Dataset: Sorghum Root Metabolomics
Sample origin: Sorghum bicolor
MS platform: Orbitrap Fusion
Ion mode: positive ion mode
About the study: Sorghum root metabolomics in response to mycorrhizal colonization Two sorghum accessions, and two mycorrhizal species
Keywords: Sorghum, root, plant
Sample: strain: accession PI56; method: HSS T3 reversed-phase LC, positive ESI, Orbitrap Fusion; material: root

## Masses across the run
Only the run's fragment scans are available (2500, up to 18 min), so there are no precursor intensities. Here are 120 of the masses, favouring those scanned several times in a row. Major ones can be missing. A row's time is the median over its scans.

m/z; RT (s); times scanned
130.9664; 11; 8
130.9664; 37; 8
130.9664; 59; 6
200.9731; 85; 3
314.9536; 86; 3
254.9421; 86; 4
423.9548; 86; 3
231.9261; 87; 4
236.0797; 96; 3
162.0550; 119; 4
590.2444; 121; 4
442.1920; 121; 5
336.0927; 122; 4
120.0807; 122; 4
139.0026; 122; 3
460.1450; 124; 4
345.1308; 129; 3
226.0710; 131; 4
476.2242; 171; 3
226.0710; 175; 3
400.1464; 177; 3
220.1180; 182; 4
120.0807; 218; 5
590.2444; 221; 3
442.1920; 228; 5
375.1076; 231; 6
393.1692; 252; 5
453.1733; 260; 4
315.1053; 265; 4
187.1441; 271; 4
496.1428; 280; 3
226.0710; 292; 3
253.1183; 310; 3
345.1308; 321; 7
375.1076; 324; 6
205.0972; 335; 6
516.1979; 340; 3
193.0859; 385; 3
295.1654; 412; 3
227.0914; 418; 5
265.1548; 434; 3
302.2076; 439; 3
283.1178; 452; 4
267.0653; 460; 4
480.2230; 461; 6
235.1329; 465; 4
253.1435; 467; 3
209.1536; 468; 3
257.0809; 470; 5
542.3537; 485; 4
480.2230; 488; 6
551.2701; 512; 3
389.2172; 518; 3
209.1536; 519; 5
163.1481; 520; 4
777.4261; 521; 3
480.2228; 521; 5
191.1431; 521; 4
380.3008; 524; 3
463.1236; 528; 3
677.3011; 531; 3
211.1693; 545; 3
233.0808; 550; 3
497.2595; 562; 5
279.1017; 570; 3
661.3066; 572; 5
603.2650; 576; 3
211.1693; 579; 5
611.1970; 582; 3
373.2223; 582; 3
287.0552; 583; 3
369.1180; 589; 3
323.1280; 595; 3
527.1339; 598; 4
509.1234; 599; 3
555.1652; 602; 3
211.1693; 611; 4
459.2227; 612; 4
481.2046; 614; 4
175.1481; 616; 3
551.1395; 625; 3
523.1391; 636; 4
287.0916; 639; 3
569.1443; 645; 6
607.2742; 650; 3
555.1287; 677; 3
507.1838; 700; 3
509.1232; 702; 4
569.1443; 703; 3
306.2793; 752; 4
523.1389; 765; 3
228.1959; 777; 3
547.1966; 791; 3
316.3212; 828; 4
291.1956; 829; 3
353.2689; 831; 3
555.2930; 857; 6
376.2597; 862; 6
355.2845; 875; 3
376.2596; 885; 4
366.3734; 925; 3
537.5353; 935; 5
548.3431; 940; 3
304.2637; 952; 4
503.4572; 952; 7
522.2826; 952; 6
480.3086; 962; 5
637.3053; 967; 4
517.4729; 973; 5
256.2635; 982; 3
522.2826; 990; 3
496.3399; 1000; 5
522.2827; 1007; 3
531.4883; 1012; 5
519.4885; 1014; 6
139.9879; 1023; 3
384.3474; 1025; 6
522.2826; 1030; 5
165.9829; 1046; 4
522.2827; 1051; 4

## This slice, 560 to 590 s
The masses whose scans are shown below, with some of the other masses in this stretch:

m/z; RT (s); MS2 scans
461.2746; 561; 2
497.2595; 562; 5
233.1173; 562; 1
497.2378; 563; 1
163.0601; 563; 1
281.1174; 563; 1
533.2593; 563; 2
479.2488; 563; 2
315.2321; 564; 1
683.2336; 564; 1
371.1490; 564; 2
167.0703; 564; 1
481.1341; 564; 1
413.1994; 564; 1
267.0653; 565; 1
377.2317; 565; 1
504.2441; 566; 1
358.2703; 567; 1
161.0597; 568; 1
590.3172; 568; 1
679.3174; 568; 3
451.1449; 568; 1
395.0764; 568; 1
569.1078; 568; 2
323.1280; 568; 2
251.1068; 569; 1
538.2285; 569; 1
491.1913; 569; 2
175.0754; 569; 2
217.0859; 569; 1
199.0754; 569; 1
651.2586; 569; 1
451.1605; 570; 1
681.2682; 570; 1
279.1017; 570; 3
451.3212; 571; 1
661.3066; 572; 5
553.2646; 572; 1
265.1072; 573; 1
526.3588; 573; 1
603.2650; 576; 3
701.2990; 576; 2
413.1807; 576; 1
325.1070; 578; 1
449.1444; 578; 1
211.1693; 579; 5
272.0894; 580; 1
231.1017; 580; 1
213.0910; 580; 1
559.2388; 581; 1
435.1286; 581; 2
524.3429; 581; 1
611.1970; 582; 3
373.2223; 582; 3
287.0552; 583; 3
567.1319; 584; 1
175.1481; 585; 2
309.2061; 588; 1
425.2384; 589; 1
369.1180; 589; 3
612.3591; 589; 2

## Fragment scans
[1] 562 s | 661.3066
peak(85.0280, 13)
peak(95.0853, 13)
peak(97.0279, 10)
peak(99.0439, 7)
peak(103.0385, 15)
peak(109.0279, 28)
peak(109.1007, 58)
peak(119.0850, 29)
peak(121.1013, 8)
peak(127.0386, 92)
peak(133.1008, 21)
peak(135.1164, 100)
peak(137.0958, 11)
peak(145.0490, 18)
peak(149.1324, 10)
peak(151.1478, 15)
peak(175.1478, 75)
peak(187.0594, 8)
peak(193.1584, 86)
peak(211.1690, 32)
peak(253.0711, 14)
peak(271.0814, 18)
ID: Likely formula C31H48O15 ([M+H]+, ion C31H49O15+).
Fragment ions:
271.0814 C12H15O7+
211.1690 C13H23O2+
193.1584 C13H21O+
187.0594 C8H11O5+
175.1478 C13H19+
151.1478 C11H19+
149.1324 C11H17+
145.0490 C6H9O4+
137.0958 C9H13O+
135.1164 C10H15+
133.1008 C10H13+
127.0386 C6H7O3+
121.1013 C9H13+
119.0850 C9H11+
109.1007 C8H13+
109.0279 C6H5O2+
103.0385 C4H7O3+
99.0439 C5H7O2+
97.0279 C5H5O2+
95.0853 C7H11+
85.0280 C4H5O2+

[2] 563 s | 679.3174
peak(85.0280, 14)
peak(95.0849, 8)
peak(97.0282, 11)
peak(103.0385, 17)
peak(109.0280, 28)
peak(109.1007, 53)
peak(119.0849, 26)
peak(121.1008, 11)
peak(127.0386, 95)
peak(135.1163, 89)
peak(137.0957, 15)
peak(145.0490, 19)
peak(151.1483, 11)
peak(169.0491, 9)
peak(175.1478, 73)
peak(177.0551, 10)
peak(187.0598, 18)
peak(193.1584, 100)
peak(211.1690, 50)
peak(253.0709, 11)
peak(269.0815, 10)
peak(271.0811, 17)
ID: Likely formula C31H50O16 ([M+H]+, ion C31H51O16+).
Fragment ions:
271.0811 C12H15O7+
211.1690 C13H23O2+
193.1584 C13H21O+
187.0598 C8H11O5+
177.0551 C10H9O3+
175.1478 C13H19+
169.0491 C8H9O4+
151.1483 C11H19+
145.0490 C6H9O4+
137.0957 C9H13O+
135.1163 C10H15+
127.0386 C6H7O3+
121.1008 C9H13+
119.0849 C9H11+
109.1007 C8H13+
109.0280 C6H5O2+
103.0385 C4H7O3+
97.0282 C5H5O2+
95.0849 C7H11+
85.0280 C4H5O2+

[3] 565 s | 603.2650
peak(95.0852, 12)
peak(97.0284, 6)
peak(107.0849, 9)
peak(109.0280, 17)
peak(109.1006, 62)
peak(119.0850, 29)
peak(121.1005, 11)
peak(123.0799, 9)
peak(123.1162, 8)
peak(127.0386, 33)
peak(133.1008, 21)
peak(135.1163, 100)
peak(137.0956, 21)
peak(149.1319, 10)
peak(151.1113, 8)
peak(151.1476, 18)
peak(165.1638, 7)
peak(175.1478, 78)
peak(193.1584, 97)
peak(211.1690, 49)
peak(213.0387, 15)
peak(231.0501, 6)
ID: Composition C28H43O14+; not identified further.
Fragment ions:
231.0501 C9H11O7+
213.0387 C9H9O6+
211.1690 C13H23O2+
193.1584 C13H21O+
175.1478 C13H19+
165.1638 C12H21+
151.1476 C11H19+
151.1113 C10H15O+
149.1319 C11H17+
137.0956 C9H13O+
135.1163 C10H15+
133.1008 C10H13+
127.0386 C6H7O3+
123.1162 C9H15+
123.0799 C8H11O+
121.1005 C9H13+
119.0850 C9H11+
109.1006 C8H13+
109.0280 C6H5O2+
107.0849 C8H11+
97.0284 C5H5O2+
95.0852 C7H11+

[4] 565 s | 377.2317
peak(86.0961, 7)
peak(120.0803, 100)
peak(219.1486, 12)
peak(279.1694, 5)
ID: Fragments with one fitting formula: 120.0803 C8H10N+, 86.0961 C5H12N+. No confident formula. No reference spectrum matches.

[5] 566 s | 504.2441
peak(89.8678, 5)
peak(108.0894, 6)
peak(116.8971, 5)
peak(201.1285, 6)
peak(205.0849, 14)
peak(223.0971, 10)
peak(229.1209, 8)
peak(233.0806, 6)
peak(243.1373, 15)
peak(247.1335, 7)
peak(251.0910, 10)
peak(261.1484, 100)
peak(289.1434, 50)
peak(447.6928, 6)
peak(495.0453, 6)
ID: Likely formula C23H34O11 ([M+NH4]+, ion C23H38NO11+). Another ion of the same compound would help confirm this.
Fragment ions:
261.1484 C16H21O3+
251.0910 C13H15O5+
243.1373 C16H19O2+
233.0806 C13H13O4+
229.1209 C15H17O2+
205.0849 C12H13O3+

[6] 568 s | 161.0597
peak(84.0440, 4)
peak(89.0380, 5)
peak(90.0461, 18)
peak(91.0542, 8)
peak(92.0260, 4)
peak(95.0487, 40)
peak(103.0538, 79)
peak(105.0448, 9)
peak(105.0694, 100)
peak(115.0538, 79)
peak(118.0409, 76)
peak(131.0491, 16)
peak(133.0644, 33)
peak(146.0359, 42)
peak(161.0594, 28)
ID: Composition C10H9O2+; not identified further.
Fragment ions:
161.0594 precursor
146.0359 C9H6O2+•
133.0644 C9H9O+ loss of CO
131.0491 C9H7O+ loss of CH2O
118.0409 C8H6O+•
115.0538 C9H7+ loss of CH2O2
105.0694 C8H9+ loss of C2O2
103.0538 C8H7+ loss of C2H2O2
95.0487 C6H7O+ loss of C4H2O
91.0542 C7H7+ loss of C3H2O2
90.0461 C7H6+•
89.0380 C7H5+ loss of C3H4O2

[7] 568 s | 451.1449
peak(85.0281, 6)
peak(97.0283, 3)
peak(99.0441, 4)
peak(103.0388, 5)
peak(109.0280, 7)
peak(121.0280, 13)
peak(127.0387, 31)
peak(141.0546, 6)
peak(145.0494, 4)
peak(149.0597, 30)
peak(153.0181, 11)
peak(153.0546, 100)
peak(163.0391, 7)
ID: Composition C18H27O13+; not identified further.
Fragment ions:
163.0391 C9H7O3+
153.0546 C8H9O3+
153.0181 C7H5O4+
149.0597 C9H9O2+
145.0494 C6H9O4+
141.0546 C7H9O3+
127.0387 C6H7O3+
121.0280 C7H5O2+
109.0280 C6H5O2+
103.0388 C4H7O3+
99.0441 C5H7O2+
85.0281 C4H5O2+

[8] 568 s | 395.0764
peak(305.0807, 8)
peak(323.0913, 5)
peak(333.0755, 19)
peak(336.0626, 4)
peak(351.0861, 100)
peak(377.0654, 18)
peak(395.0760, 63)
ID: Tentative composition C21H15O8+.
Fragment ions:
395.0760 precursor
377.0654 C21H13O7+ loss of H2O
351.0861 C20H15O6+ loss of CO2
333.0755 C20H13O5+ loss of CH2O3
323.0913 C19H15O5+ loss of C2O3
305.0807 C19H13O4+ loss of C2H2O4

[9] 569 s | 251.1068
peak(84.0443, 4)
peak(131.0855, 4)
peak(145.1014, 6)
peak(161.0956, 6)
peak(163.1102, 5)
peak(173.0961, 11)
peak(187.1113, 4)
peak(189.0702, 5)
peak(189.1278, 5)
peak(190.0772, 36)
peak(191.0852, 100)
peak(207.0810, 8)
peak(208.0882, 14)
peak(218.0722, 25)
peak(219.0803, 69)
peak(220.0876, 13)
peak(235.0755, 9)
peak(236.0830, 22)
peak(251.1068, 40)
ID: Composition C17H15O2+; not identified further.
Fragment ions:
251.1068 precursor
236.0830 C16H12O2+•
235.0755 C16H11O2+ loss of CH4
220.0876 C16H12O+•
219.0803 C16H11O+ loss of CH4O
218.0722 C16H10O+•
208.0882 C15H12O+•
191.0852 C15H11+ loss of C2H4O2
190.0772 C15H10+•
189.0702 C15H9+ loss of C2H6O2
131.0855 C10H11+

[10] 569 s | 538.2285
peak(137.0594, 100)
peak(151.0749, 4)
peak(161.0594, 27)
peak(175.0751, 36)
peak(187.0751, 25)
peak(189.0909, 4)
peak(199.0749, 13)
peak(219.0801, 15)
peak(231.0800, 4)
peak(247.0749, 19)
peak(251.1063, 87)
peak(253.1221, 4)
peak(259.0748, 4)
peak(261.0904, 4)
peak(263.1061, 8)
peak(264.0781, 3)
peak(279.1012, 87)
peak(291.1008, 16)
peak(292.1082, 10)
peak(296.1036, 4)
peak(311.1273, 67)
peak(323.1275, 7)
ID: [M+NH4]+ of C26H32O11. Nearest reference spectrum Dehydrodiconiferyl alcohol 4-O-beta-D-glucopyranoside, COc1cc(C2Oc3c(OC)cc(C=CCO)cc3C2CO)ccc1OC1OC(CO)C(O)C(O)C1O; the fit is partial, so an isomer is as likely.
Fragment ions:
311.1273 C19H19O4+
291.1008 C19H15O3+
279.1012 C18H15O3+
261.0904 C18H13O2+
259.0748 C18H11O2+
251.1063 C17H15O2+
247.0749 C17H11O2+
231.0800 C17H11O+
219.0801 C16H11O+
199.0749 C13H11O2+
187.0751 C12H11O2+
175.0751 C11H11O2+
161.0594 C10H9O2+
137.0594 C8H9O2+

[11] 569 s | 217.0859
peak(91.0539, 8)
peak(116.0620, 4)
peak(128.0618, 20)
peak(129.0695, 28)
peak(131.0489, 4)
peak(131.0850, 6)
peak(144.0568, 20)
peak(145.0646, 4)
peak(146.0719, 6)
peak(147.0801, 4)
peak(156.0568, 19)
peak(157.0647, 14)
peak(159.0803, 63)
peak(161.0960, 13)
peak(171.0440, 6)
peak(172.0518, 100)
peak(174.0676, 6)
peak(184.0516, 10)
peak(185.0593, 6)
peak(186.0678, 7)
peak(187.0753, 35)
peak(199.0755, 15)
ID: Composition C13H13O3+; not identified further. Possibly formed in the source.
Fragment ions:
199.0755 C13H11O2+ loss of H2O
187.0753 C12H11O2+ loss of CH2O
185.0593 C12H9O2+ loss of CH4O
172.0518 C11H8O2+•
171.0440 C11H7O2+ loss of C2H6O
161.0960 C11H13O+ loss of C2O2
159.0803 C11H11O+ loss of C2H2O2
157.0647 C11H9O+ loss of C2H4O2
156.0568 C11H8O+•
144.0568 C10H8O+•
131.0850 C10H11+ loss of C3H2O3
129.0695 C10H9+ loss of C3H4O3
128.0618 C10H8+•
91.0539 C7H7+

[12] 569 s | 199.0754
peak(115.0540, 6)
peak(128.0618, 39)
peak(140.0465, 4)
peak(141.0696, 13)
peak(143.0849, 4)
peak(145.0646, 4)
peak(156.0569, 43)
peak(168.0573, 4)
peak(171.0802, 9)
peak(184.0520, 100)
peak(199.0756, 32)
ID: Composition C13H11O2+; not identified further.
Fragment ions:
199.0756 precursor
184.0520 C12H8O2+•
171.0802 C12H11O+ loss of CO
156.0569 C11H8O+•
143.0849 C11H11+ loss of C2O2
141.0696 C11H9+ loss of C2H2O2
128.0618 C10H8+•
115.0540 C9H7+ loss of C4H4O2

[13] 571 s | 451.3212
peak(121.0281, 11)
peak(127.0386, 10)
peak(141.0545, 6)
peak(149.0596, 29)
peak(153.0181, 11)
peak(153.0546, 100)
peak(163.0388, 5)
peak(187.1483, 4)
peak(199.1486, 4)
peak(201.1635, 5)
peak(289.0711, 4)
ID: Tentative composition C30H43O3+.
Fragment ions:
201.1635 C15H21+
163.0388 C9H7O3+
153.0546 C8H9O3+
149.0596 C9H9O2+
141.0545 C7H9O3+
127.0386 C6H7O3+
121.0281 C7H5O2+

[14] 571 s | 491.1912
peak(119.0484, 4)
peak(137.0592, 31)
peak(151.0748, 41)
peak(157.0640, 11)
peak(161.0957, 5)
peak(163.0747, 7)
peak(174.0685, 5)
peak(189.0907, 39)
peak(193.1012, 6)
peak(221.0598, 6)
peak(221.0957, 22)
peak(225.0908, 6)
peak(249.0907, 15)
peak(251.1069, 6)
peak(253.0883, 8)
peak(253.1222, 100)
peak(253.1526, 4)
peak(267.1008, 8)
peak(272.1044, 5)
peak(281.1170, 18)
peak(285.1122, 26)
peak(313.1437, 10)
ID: Tentative composition C25H31O10+.
Fragment ions:
285.1122 C17H17O4+
281.1170 C18H17O3+
267.1008 C17H15O3+
253.1222 C17H17O2+
249.0907 C17H13O2+
225.0908 C15H13O2+
221.0957 C16H13O+
221.0598 C15H9O2+
193.1012 C15H13+
189.0907 C12H13O2+
163.0747 C10H11O2+
161.0957 C11H13O+
157.0640 C11H9O+
151.0748 C9H11O2+
137.0592 C8H9O2+
119.0484 C8H7O+

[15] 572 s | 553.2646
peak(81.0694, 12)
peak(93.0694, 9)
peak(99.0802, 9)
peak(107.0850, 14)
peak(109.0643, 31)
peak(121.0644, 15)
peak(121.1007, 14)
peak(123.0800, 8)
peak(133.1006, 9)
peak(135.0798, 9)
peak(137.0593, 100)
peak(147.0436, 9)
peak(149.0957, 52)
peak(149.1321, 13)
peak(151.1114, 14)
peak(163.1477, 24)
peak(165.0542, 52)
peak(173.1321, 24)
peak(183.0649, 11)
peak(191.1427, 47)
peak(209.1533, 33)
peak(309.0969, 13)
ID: Composition C28H41O11+; not identified further.
Fragment ions:
309.0969 C15H17O7+
209.1533 C13H21O2+
191.1427 C13H19O+
183.0649 C9H11O4+
173.1321 C13H17+
165.0542 C9H9O3+
163.1477 C12H19+
151.1114 C10H15O+
149.1321 C11H17+
149.0957 C10H13O+
147.0436 C9H7O2+
137.0593 C8H9O2+
135.0798 C9H11O+
133.1006 C10H13+
123.0800 C8H11O+
121.1007 C9H13+
121.0644 C8H9O+
109.0643 C7H9O+
107.0850 C8H11+
99.0802 C6H11O+
93.0694 C7H9+
81.0694 C6H9+

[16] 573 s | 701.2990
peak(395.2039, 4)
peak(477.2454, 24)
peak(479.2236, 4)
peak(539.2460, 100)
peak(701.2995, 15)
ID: Likely formula C31H50O16 ([M+Na]+, ion C31H50NaO16+).
Fragment ions:
701.2995 precursor
479.2236 C23H36NaO9+
477.2454 C24H38NaO8+
395.2039 C19H32NaO7+

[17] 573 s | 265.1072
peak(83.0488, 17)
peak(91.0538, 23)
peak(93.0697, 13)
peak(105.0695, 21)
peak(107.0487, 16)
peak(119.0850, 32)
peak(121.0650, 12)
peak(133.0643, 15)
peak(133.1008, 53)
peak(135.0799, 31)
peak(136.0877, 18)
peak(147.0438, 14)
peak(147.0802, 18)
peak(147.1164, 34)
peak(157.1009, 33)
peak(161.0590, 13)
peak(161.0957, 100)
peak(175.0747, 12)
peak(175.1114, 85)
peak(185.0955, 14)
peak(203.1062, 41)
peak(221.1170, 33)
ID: Composition C14H17O5+; not identified further.
Fragment ions:
221.1170 C13H17O3+ loss of CO2
203.1062 C13H15O2+ loss of CH2O3
185.0955 C13H13O+ loss of CH4O4
175.1114 C12H15O+ loss of C2H2O4
175.0747 C11H11O2+ loss of C3H6O3
161.0957 C11H13O+
161.0590 C10H9O2+
157.1009 C12H13+
147.1164 C11H15+
147.0802 C10H11O+
147.0438 C9H7O2+
136.0877 C9H12O+•
135.0799 C9H11O+
133.1008 C10H13+
133.0643 C9H9O+
121.0650 C8H9O+
119.0850 C9H11+
107.0487 C7H7O+
105.0695 C8H9+
93.0697 C7H9+
91.0538 C7H7+
83.0488 C5H7O+

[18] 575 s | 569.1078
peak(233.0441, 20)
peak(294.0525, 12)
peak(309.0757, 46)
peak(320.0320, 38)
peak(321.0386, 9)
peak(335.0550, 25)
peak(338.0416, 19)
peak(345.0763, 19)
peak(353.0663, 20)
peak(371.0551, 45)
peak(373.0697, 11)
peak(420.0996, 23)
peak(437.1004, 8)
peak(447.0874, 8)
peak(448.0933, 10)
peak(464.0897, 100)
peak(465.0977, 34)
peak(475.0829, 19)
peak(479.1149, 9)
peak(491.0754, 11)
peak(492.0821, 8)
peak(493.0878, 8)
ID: Tentative composition C31H21O11+.

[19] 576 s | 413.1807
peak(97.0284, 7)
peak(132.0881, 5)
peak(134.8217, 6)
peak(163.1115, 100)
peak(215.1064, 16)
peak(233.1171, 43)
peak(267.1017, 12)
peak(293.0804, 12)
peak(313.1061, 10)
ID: Tentative composition C20H29O9+.
Chance of each structure for C20H28O9 [M+H]+:
Cc1cc2c(c(CO)c1CCOC1OC(CO)C(O)C(O)C1O)C(=O)C(C)C2O, p=0.17
Cc1cc2c(c(C)c1C(O)CO)C(=O)C(C)C2OC1OC(CO)C(O)C(O)C1O, p=0.04
Cc1cc2c(c(C)c1CC(O)O)C(=O)C(C)C2OC1OC(CO)C(O)C(O)C1O, p=0.03
something else, p=0.76
Fragment ions:
313.1061 C18H17O5+
267.1017 C17H15O3+
233.1171 C14H17O3+
215.1064 C14H15O2+
163.1115 C11H15O+
97.0284 C5H5O2+

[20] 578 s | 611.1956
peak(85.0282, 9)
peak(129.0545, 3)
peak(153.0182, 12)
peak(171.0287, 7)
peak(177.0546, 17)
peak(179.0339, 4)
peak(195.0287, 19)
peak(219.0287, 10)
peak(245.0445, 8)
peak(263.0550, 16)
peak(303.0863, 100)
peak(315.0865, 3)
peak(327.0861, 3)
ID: C28H34O15, seen as [M+H]+. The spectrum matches Hesperidin, COc1ccc(C2CC(=O)c3c(O)cc(OC4OC(COC5OC(C)C(O)C(O)C5O)C(O)C(O)C4O)cc3O2)cc1O (MSI level 2). The isomer Neohesperidin (COc1ccc(C2CC(=O)c3c(O)cc(OC4OC(CO)C(O)C(O)C4OC4OC(C)C(O)C(O)C4O)cc3O2)cc1O) fits about as well.
Fragment ions:
327.0861 C18H15O6+
303.0863 C16H15O6+
263.0550 C13H11O6+
245.0445 C13H9O5+
219.0287 C11H7O5+
195.0287 C9H7O5+
179.0339 C9H7O4+
177.0546 C10H9O3+
153.0182 C7H5O4+
129.0545 C6H9O3+
85.0282 C4H5O2+

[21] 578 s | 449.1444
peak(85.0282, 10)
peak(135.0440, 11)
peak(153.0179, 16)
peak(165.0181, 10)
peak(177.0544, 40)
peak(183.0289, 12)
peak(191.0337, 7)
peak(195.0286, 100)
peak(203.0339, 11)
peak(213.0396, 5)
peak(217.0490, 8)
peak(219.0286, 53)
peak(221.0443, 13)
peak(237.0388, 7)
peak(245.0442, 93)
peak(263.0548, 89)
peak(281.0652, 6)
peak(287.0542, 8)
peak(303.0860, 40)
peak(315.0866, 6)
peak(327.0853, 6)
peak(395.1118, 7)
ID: Likely formula C22H24O10 ([M+H]+, ion C22H25O10+).
Fragment ions:
395.1118 C22H19O7+ loss of 3 H2O
327.0853 C18H15O6+
303.0860 C16H15O6+
287.0542 C15H11O6+
281.0652 C13H13O7+
263.0548 C13H11O6+
245.0442 C13H9O5+
237.0388 C11H9O6+
221.0443 C11H9O5+
219.0286 C11H7O5+
217.0490 C12H9O4+
213.0396 C9H9O6+
203.0339 C11H7O4+
195.0286 C9H7O5+
191.0337 C10H7O4+
183.0289 C8H7O5+
177.0544 C10H9O3+
165.0181 C8H5O4+
153.0179 C7H5O4+
135.0440 C8H7O2+
85.0282 C4H5O2+

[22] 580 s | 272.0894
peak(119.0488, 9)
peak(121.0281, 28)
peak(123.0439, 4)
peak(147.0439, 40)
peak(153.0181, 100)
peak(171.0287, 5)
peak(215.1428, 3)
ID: Fragments with one fitting formula: 171.0287 C7H7O5+. Candidate ion formulas, none certain: C8H19NO7P+, score 0.34; C13H15NNaO4+, score 0.31. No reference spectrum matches.

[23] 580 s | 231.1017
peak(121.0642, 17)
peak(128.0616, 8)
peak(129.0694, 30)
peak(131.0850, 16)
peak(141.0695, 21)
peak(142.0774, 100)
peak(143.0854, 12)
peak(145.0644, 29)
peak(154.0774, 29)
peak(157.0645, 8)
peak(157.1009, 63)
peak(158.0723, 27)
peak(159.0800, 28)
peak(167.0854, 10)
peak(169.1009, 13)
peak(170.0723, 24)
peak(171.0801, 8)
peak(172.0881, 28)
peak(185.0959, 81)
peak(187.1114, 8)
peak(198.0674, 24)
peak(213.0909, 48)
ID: Composition C14H15O3+; not identified further.
Fragment ions:
213.0909 C14H13O2+ loss of H2O
198.0674 C13H10O2+•
187.1114 C13H15O+ loss of CO2
185.0959 C13H13O+ loss of CH2O2
172.0881 C12H12O+•
171.0801 C12H11O+ loss of C2H4O2
170.0723 C12H10O+•
169.1009 C13H13+ loss of CH2O3
167.0854 C13H11+ loss of CH2O2 + H2O
159.0800 C11H11O+ loss of C3H4O2
158.0723 C11H10O+•
157.1009 C12H13+ loss of C2H2O3
157.0645 C11H9O+ loss of C3H6O2
154.0774 C12H10+•
145.0644 C10H9O+ loss of C4H6O2
143.0854 C11H11+ loss of C3H4O3
142.0774 C11H10+•
141.0695 C11H9+ loss of C3H6O3
131.0850 C10H11+
129.0694 C10H9+
121.0642 C8H9O+

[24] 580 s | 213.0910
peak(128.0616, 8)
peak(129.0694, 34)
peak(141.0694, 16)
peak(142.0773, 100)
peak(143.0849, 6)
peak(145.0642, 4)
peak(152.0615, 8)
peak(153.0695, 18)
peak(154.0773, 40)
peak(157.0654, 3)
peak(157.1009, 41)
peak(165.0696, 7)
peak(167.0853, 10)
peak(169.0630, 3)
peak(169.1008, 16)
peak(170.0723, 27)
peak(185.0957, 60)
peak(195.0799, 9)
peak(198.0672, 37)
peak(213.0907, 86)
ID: Composition C14H13O2+; not identified further.
Fragment ions:
213.0907 precursor
198.0672 C13H10O2+•
195.0799 C14H11O+ loss of H2O
185.0957 C13H13O+ loss of CO
170.0723 C12H10O+•
169.1008 C13H13+ loss of CO2
167.0853 C13H11+ loss of CH2O2
165.0696 C13H9+ loss of CH4O2
157.1009 C12H13+ loss of C2O2
154.0773 C12H10+•
153.0695 C12H9+ loss of C2H4O2
143.0849 C11H11+ loss of C3H2O2
142.0773 C11H10+•
141.0694 C11H9+ loss of C3H4O2
129.0694 C10H9+ loss of C4H4O2

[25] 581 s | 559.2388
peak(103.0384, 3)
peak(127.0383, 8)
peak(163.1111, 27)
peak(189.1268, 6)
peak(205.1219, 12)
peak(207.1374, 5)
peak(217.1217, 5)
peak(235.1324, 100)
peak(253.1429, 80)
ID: Composition C26H39O13+; not identified further.
Fragment ions:
253.1429 C14H21O4+
235.1324 C14H19O3+
217.1217 C14H17O2+
207.1374 C13H19O2+
205.1219 C13H17O2+
189.1268 C13H17O+
163.1111 C11H15O+
127.0383 C6H7O3+

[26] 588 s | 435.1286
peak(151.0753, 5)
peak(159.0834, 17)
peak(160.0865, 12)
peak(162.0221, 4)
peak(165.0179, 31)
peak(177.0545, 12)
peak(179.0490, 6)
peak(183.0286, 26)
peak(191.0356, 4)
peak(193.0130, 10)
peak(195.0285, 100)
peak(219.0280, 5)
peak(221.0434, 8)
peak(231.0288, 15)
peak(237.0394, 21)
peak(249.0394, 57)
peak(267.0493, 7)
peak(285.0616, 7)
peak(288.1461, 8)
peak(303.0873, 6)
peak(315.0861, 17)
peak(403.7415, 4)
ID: Likely formula C21H22O10 ([M+H]+, ion C21H23O10+).
Fragment ions:
315.0861 C17H15O6+
267.0493 C12H11O7+
249.0394 C12H9O6+
237.0394 C11H9O6+
231.0288 C12H7O5+
221.0434 C11H9O5+
219.0280 C11H7O5+
195.0285 C9H7O5+
193.0130 C9H5O5+
183.0286 C8H7O5+
179.0490 C13H7O+
177.0545 C10H9O3+
165.0179 C8H5O4+
151.0753 C9H11O2+

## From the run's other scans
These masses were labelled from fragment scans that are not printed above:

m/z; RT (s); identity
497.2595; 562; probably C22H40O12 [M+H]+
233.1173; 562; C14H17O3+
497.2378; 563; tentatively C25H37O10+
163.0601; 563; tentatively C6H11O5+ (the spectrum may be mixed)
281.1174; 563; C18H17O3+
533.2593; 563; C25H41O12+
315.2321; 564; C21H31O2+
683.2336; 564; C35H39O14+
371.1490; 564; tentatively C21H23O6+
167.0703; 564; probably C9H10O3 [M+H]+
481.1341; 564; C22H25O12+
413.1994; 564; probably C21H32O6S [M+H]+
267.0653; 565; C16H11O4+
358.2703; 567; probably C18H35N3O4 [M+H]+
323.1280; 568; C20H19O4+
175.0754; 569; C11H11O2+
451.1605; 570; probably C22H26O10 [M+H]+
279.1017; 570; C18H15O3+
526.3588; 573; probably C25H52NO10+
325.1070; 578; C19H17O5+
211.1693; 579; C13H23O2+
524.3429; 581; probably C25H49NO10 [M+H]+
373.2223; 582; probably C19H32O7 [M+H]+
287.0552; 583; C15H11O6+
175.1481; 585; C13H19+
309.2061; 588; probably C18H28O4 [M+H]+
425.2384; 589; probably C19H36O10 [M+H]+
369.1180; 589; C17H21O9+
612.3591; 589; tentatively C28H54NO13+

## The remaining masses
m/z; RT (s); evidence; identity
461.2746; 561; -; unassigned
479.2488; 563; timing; probably [M+H-H2O]+ of the molecule that gives 497.2595 (C22H40O12)
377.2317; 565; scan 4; unassigned
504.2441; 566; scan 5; probably C23H34O11 [M+NH4]+
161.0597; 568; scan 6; C10H9O2+
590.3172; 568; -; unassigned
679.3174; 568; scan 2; probably C31H50O16 [M+H]+
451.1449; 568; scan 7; C18H27O13+
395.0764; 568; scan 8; tentatively C21H15O8+
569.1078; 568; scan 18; tentatively C31H21O11+
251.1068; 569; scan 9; C17H15O2+
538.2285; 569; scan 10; tentatively Dehydrodiconiferyl alcohol 4-O-beta-D-glucopyranoside or an isomer, C26H32O11 [M+NH4]+
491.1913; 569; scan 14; tentatively C25H31O10+
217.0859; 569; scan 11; C13H13O3+
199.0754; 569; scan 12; C13H11O2+
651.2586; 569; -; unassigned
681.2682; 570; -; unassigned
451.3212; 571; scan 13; tentatively C30H43O3+
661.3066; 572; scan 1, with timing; probably [M+H-H2O]+ of the molecule that gives 679.3174 (C31H50O16)
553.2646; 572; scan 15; C28H41O11+
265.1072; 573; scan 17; C14H17O5+
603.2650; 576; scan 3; C28H43O14+
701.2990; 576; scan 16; probably C31H50O16 [M+Na]+
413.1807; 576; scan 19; tentatively C20H29O9+
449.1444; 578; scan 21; probably C22H24O10 [M+H]+
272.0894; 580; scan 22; unassigned
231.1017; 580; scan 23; C14H15O3+
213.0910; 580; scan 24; C14H13O2+
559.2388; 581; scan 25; C26H39O13+
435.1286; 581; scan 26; probably C21H22O10 [M+H]+
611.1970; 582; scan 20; putatively Hesperidin or an isomer, C28H34O15 [M+H]+
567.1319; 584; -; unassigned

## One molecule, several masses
- At 562 s, 2 masses probably come from one molecule, C22H40O12: 497.2595 [M+H]+ and 479.2488 [M+H-H2O]+.
- At 568 s, 2 masses probably come from one molecule, C31H50O16: 679.3174 [M+H]+ and 661.3066 [M+H-H2O]+.